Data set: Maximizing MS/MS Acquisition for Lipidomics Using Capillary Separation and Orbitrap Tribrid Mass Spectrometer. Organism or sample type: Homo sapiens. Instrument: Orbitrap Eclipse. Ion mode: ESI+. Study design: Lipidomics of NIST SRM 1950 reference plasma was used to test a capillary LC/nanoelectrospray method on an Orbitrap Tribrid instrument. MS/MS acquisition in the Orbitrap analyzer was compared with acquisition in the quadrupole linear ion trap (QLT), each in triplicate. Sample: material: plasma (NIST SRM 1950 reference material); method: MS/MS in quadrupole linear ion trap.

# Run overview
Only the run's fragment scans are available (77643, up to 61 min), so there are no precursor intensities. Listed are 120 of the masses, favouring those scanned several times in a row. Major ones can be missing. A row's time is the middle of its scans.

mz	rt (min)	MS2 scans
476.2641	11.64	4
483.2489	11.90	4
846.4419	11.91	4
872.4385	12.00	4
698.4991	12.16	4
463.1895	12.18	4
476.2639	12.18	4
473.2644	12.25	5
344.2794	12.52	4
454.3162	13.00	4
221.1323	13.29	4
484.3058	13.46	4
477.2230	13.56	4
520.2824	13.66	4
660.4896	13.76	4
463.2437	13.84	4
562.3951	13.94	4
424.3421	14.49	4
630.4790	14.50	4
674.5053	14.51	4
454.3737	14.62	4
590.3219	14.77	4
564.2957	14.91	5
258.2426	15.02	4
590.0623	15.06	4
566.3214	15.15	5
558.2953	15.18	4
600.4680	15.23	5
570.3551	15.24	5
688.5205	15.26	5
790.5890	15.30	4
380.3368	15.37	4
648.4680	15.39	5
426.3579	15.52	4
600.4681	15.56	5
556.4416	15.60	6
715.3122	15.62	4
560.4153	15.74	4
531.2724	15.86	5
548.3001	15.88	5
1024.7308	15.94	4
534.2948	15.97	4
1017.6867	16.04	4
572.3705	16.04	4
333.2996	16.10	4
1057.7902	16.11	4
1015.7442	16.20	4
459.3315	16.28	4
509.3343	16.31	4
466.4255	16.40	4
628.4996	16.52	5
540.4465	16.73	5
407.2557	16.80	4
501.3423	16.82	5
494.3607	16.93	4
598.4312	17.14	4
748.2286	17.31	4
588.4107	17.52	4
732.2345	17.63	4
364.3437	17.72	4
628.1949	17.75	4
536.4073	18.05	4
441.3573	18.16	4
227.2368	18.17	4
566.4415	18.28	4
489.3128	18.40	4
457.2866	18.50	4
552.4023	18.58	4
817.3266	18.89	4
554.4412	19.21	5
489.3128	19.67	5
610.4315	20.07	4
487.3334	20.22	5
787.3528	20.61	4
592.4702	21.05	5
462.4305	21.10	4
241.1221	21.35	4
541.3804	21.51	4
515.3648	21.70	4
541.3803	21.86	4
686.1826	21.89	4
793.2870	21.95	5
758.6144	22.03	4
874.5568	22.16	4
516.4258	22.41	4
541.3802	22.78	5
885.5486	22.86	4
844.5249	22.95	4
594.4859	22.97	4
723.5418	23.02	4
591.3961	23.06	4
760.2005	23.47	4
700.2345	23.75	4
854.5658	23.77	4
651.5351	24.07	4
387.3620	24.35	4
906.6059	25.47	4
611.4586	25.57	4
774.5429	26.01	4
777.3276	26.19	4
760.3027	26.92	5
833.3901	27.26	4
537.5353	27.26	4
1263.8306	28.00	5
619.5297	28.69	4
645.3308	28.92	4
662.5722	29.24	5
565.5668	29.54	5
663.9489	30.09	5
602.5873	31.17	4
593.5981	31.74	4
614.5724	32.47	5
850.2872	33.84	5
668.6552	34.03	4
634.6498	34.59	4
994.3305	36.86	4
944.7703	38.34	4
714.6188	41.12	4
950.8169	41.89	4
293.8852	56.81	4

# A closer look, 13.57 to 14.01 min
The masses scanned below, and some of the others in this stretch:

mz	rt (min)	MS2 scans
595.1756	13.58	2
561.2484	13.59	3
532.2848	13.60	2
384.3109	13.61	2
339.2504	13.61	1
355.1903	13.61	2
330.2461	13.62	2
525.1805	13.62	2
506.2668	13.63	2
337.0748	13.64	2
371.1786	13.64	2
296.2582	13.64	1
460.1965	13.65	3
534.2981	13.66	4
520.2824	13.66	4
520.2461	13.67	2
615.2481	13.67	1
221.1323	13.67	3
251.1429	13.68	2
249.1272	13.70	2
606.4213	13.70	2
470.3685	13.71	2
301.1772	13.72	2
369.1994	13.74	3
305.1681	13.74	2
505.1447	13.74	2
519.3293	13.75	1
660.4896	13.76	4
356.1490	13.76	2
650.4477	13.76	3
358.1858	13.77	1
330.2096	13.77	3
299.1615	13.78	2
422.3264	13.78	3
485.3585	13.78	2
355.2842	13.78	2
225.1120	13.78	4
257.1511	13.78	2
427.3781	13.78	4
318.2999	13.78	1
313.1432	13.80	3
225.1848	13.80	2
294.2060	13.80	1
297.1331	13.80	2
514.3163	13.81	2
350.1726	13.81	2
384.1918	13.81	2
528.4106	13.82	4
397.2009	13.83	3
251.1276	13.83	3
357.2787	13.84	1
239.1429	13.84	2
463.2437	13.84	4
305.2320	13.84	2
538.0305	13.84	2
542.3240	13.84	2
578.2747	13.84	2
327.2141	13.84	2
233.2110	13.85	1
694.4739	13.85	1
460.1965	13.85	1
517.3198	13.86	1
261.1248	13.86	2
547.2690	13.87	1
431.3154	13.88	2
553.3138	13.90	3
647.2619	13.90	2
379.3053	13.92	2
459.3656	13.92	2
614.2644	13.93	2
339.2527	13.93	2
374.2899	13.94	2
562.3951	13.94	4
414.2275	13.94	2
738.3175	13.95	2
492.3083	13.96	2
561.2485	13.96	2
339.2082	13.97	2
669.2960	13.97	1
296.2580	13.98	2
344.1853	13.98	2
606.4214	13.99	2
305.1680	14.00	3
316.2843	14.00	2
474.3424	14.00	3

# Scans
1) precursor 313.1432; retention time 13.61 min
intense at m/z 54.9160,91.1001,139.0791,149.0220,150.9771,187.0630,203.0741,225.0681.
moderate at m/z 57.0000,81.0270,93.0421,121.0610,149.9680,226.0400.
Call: Ion formula probably C19H21O4+. Some main peaks are unassigned, so the spectrum may be mixed.

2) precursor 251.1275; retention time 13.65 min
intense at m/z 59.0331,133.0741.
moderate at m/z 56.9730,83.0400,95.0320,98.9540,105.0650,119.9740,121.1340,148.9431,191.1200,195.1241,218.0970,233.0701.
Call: Ion formula C14H19O4+; adduct and structure open. A better scan would help confirm this. Some main peaks are unassigned, so the spectrum may be mixed.

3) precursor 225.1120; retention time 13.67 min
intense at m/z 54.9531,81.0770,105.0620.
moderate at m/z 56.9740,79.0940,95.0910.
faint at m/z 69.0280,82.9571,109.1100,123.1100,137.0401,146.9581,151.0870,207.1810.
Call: Ion formula C12H17O4+; adduct and structure open. A better scan would help confirm this.

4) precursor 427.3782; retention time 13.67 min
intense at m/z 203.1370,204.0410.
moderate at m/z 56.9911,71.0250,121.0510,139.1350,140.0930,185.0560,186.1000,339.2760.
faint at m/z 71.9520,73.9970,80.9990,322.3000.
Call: Ion formula probably C26H51O4+. A better scan would help confirm this. Some main peaks are unassigned, so the spectrum may be mixed.

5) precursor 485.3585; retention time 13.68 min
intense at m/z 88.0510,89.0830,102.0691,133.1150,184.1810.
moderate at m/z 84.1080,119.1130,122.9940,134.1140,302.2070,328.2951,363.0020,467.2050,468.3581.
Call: Formula candidates: C26H49N2O6+ 0.14.

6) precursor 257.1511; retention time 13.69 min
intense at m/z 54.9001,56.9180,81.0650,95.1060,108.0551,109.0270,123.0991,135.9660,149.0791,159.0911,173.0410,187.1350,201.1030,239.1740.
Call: No annotation.

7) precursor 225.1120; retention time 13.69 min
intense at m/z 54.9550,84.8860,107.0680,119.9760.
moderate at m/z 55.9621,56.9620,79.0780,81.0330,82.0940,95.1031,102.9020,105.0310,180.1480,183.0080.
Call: Ion formula C12H17O4+; adduct and structure open. A better scan would help confirm this. Some main peaks are unassigned, so the spectrum may be mixed.

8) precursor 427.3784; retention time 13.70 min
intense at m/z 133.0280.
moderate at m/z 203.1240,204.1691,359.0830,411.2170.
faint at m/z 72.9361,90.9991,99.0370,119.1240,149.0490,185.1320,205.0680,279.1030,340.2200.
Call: Likely formula C26H50O4 ([M+H]+, ion C26H51O4+).

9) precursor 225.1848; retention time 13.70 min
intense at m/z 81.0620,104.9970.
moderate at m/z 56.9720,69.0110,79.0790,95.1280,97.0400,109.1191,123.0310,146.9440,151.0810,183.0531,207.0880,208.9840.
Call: Ion formula probably C14H25O2+.

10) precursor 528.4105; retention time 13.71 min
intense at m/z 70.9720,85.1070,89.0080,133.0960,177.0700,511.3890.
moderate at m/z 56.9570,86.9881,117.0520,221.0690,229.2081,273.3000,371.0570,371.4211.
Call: Ion formula C26H58NO9+; adduct and structure open. A better scan would help confirm this. Some main peaks are unassigned, so the spectrum may be mixed.

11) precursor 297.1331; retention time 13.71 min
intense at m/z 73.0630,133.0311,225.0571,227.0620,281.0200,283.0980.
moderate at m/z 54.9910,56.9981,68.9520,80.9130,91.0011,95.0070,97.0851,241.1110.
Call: Not annotated.

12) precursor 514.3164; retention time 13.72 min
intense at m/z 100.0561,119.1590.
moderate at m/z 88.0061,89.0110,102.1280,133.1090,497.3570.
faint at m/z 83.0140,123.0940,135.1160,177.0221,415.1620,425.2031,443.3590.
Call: Unassigned.

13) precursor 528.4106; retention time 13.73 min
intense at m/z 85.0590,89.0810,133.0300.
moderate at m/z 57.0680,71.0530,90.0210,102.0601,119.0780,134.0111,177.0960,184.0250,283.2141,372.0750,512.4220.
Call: Ion formula C26H58NO9+; adduct and structure open. A better scan would help confirm this. Some main peaks are unassigned, so the spectrum may be mixed.

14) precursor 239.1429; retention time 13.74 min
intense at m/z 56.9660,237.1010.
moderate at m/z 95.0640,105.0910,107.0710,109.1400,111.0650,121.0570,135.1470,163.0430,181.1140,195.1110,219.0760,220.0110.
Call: Not annotated.

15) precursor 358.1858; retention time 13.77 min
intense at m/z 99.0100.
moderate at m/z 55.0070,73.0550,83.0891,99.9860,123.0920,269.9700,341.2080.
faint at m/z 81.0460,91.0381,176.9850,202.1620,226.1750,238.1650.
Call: Ion formula probably C17H28NO7+. Some main peaks are unassigned, so the spectrum may be mixed.

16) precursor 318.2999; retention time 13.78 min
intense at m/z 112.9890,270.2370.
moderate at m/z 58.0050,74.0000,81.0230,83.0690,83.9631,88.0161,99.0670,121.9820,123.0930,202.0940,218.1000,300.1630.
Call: Ion formula probably C18H40NO3+.

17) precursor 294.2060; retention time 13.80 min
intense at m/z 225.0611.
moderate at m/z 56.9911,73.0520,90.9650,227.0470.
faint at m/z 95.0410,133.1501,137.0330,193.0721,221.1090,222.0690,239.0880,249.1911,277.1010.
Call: Ion formula C17H28NO3+; adduct and structure open. A better scan would help confirm this. Some main peaks are unassigned, so the spectrum may be mixed.

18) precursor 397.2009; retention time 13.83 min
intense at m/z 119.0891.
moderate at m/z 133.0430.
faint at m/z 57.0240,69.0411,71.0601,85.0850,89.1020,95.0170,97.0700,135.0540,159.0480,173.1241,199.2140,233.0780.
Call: Ion formula C24H29O5+; adduct and structure open. A better scan would help confirm this. Some main peaks are unassigned, so the spectrum may be mixed.

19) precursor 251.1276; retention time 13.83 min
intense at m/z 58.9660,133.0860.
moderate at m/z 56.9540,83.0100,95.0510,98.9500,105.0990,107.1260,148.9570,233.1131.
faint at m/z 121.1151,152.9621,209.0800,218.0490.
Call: Ion formula probably C14H19O4+. Some main peaks are unassigned, so the spectrum may be mixed.

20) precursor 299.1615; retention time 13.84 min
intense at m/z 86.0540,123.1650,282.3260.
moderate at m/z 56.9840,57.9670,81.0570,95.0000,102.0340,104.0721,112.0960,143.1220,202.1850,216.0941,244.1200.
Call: Reads as siloxane background ion. A better scan would help confirm this. Confidence 0.93.

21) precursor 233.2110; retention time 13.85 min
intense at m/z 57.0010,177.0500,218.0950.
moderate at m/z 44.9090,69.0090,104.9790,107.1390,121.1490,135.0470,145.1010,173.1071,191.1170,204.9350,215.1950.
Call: No annotation.

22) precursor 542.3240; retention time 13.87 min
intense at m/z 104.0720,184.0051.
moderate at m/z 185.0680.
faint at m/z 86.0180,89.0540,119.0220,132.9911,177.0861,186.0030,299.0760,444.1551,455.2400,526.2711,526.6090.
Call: Ion formula C28H49NO7P+; adduct and structure open. A better scan would help confirm this. Some main peaks are unassigned, so the spectrum may be mixed.

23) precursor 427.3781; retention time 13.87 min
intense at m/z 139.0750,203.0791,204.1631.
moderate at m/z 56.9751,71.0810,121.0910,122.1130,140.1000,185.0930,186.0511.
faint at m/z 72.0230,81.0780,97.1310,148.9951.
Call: Ion formula probably C26H51O4+. A better scan would help confirm this. Some main peaks are unassigned, so the spectrum may be mixed.

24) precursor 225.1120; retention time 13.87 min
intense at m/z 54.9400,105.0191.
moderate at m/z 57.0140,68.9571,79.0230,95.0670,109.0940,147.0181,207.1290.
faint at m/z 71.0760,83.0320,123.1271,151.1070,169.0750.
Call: Ion formula C12H17O4+; adduct and structure open. A better scan would help confirm this.

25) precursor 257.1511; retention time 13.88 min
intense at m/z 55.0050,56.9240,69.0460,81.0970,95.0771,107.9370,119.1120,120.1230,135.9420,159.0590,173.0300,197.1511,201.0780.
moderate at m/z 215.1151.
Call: Unassigned.

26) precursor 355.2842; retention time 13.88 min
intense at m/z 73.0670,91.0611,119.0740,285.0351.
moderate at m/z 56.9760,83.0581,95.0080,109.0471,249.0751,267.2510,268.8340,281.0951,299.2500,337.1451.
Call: Ion formula probably C21H39O4+. Some main peaks are unassigned, so the spectrum may be mixed.

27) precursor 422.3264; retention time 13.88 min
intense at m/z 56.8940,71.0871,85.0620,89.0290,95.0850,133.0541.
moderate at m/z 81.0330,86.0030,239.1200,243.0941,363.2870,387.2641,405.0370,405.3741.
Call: Ion formula probably C25H44NO4+. Some main peaks are unassigned, so the spectrum may be mixed.

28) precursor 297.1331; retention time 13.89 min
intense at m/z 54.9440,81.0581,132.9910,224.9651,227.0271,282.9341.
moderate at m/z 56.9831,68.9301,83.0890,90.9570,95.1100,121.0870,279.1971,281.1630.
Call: No annotation.

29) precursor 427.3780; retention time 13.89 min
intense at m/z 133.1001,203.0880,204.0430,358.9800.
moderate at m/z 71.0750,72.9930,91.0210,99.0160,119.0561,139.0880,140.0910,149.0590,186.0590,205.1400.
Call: Ion formula probably C26H51O4+. Some main peaks are unassigned, so the spectrum may be mixed.

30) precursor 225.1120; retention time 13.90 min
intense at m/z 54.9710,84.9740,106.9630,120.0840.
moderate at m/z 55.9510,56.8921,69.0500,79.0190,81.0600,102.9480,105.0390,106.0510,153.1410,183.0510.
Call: Ion formula C12H17O4+; adduct and structure open. A better scan would help confirm this. Some main peaks are unassigned, so the spectrum may be mixed.

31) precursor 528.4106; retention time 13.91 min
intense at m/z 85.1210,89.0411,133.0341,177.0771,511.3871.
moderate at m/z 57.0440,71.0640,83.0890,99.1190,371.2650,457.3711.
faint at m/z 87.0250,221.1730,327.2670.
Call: Ion formula C26H58NO9+; adduct and structure open. A better scan would help confirm this.

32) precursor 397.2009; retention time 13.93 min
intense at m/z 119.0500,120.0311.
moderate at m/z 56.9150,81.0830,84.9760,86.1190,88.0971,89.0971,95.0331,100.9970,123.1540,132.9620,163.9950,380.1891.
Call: Ion formula probably C24H29O5+. Some main peaks are unassigned, so the spectrum may be mixed.

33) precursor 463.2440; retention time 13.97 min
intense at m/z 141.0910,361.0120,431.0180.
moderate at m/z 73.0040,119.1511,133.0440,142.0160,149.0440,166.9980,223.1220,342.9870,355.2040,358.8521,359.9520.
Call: No confident match or formula.

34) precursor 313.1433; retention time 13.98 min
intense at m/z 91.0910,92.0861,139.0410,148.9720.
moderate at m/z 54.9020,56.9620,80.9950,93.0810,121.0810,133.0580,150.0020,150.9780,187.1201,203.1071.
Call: Ion formula C19H21O4+; adduct and structure open. A better scan would help confirm this. Some main peaks are unassigned, so the spectrum may be mixed.

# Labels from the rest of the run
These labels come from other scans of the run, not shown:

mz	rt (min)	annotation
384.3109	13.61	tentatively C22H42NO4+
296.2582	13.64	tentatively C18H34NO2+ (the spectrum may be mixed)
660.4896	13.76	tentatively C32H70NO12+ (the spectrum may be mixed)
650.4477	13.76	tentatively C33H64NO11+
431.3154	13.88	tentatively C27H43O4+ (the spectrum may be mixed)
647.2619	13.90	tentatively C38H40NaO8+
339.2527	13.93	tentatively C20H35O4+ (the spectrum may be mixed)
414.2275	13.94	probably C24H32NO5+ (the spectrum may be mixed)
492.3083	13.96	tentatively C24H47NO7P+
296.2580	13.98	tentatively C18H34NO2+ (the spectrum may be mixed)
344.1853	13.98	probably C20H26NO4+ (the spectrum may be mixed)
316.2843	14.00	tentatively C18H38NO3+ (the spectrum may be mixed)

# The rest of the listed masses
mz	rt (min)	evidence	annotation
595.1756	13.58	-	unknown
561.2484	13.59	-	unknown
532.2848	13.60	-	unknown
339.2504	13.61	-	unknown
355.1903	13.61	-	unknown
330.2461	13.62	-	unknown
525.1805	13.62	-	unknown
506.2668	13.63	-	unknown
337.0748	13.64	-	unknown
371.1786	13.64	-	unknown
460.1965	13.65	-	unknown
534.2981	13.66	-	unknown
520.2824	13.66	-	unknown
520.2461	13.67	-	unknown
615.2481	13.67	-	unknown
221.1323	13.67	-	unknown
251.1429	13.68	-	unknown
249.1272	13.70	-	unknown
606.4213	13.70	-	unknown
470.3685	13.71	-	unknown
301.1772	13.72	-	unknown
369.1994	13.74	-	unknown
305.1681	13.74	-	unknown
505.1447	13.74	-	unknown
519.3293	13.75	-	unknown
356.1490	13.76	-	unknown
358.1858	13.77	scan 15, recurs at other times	tentatively C17H28NO7+ (the spectrum may be mixed) (perhaps background, or a peak's tail)
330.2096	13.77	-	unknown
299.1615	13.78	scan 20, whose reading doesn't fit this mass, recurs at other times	unknown (perhaps background, or a peak's tail)
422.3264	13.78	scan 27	tentatively C25H44NO4+ (the spectrum may be mixed)
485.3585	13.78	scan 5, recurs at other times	unknown (perhaps background, or a peak's tail)
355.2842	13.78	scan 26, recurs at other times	tentatively C21H39O4+ (the spectrum may be mixed) (perhaps background, or a peak's tail)
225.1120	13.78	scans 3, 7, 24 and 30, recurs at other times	probably C12H17O4+ (perhaps background, or a peak's tail)
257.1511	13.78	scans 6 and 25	unknown
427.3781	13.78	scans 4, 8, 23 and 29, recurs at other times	probably C26H50O4 [M+H]+ (perhaps background, or a peak's tail)
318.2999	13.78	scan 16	tentatively C18H40NO3+
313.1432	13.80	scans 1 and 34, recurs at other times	tentatively C19H21O4+ (the spectrum may be mixed) (perhaps background, or a peak's tail)
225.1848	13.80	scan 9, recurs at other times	tentatively C14H25O2+ (perhaps background, or a peak's tail)
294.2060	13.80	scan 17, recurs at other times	probably C17H28NO3+ (the spectrum may be mixed) (perhaps background, or a peak's tail)
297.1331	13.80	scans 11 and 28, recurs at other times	unknown (perhaps background, or a peak's tail)
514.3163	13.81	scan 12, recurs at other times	unknown (perhaps background, or a peak's tail)
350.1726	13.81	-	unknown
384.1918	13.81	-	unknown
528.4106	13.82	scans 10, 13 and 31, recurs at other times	probably C26H58NO9+ (the spectrum may be mixed) (perhaps background, or a peak's tail)
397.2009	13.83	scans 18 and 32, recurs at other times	probably C24H29O5+ (the spectrum may be mixed) (perhaps background, or a peak's tail)
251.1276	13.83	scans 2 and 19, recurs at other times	probably C14H19O4+ (the spectrum may be mixed) (perhaps background, or a peak's tail)
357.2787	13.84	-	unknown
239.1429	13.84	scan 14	unknown
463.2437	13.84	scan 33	unknown
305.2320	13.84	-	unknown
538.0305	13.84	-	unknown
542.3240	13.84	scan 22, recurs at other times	probably C28H49NO7P+ (the spectrum may be mixed) (perhaps background, or a peak's tail)
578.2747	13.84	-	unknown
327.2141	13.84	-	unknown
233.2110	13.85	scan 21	unknown
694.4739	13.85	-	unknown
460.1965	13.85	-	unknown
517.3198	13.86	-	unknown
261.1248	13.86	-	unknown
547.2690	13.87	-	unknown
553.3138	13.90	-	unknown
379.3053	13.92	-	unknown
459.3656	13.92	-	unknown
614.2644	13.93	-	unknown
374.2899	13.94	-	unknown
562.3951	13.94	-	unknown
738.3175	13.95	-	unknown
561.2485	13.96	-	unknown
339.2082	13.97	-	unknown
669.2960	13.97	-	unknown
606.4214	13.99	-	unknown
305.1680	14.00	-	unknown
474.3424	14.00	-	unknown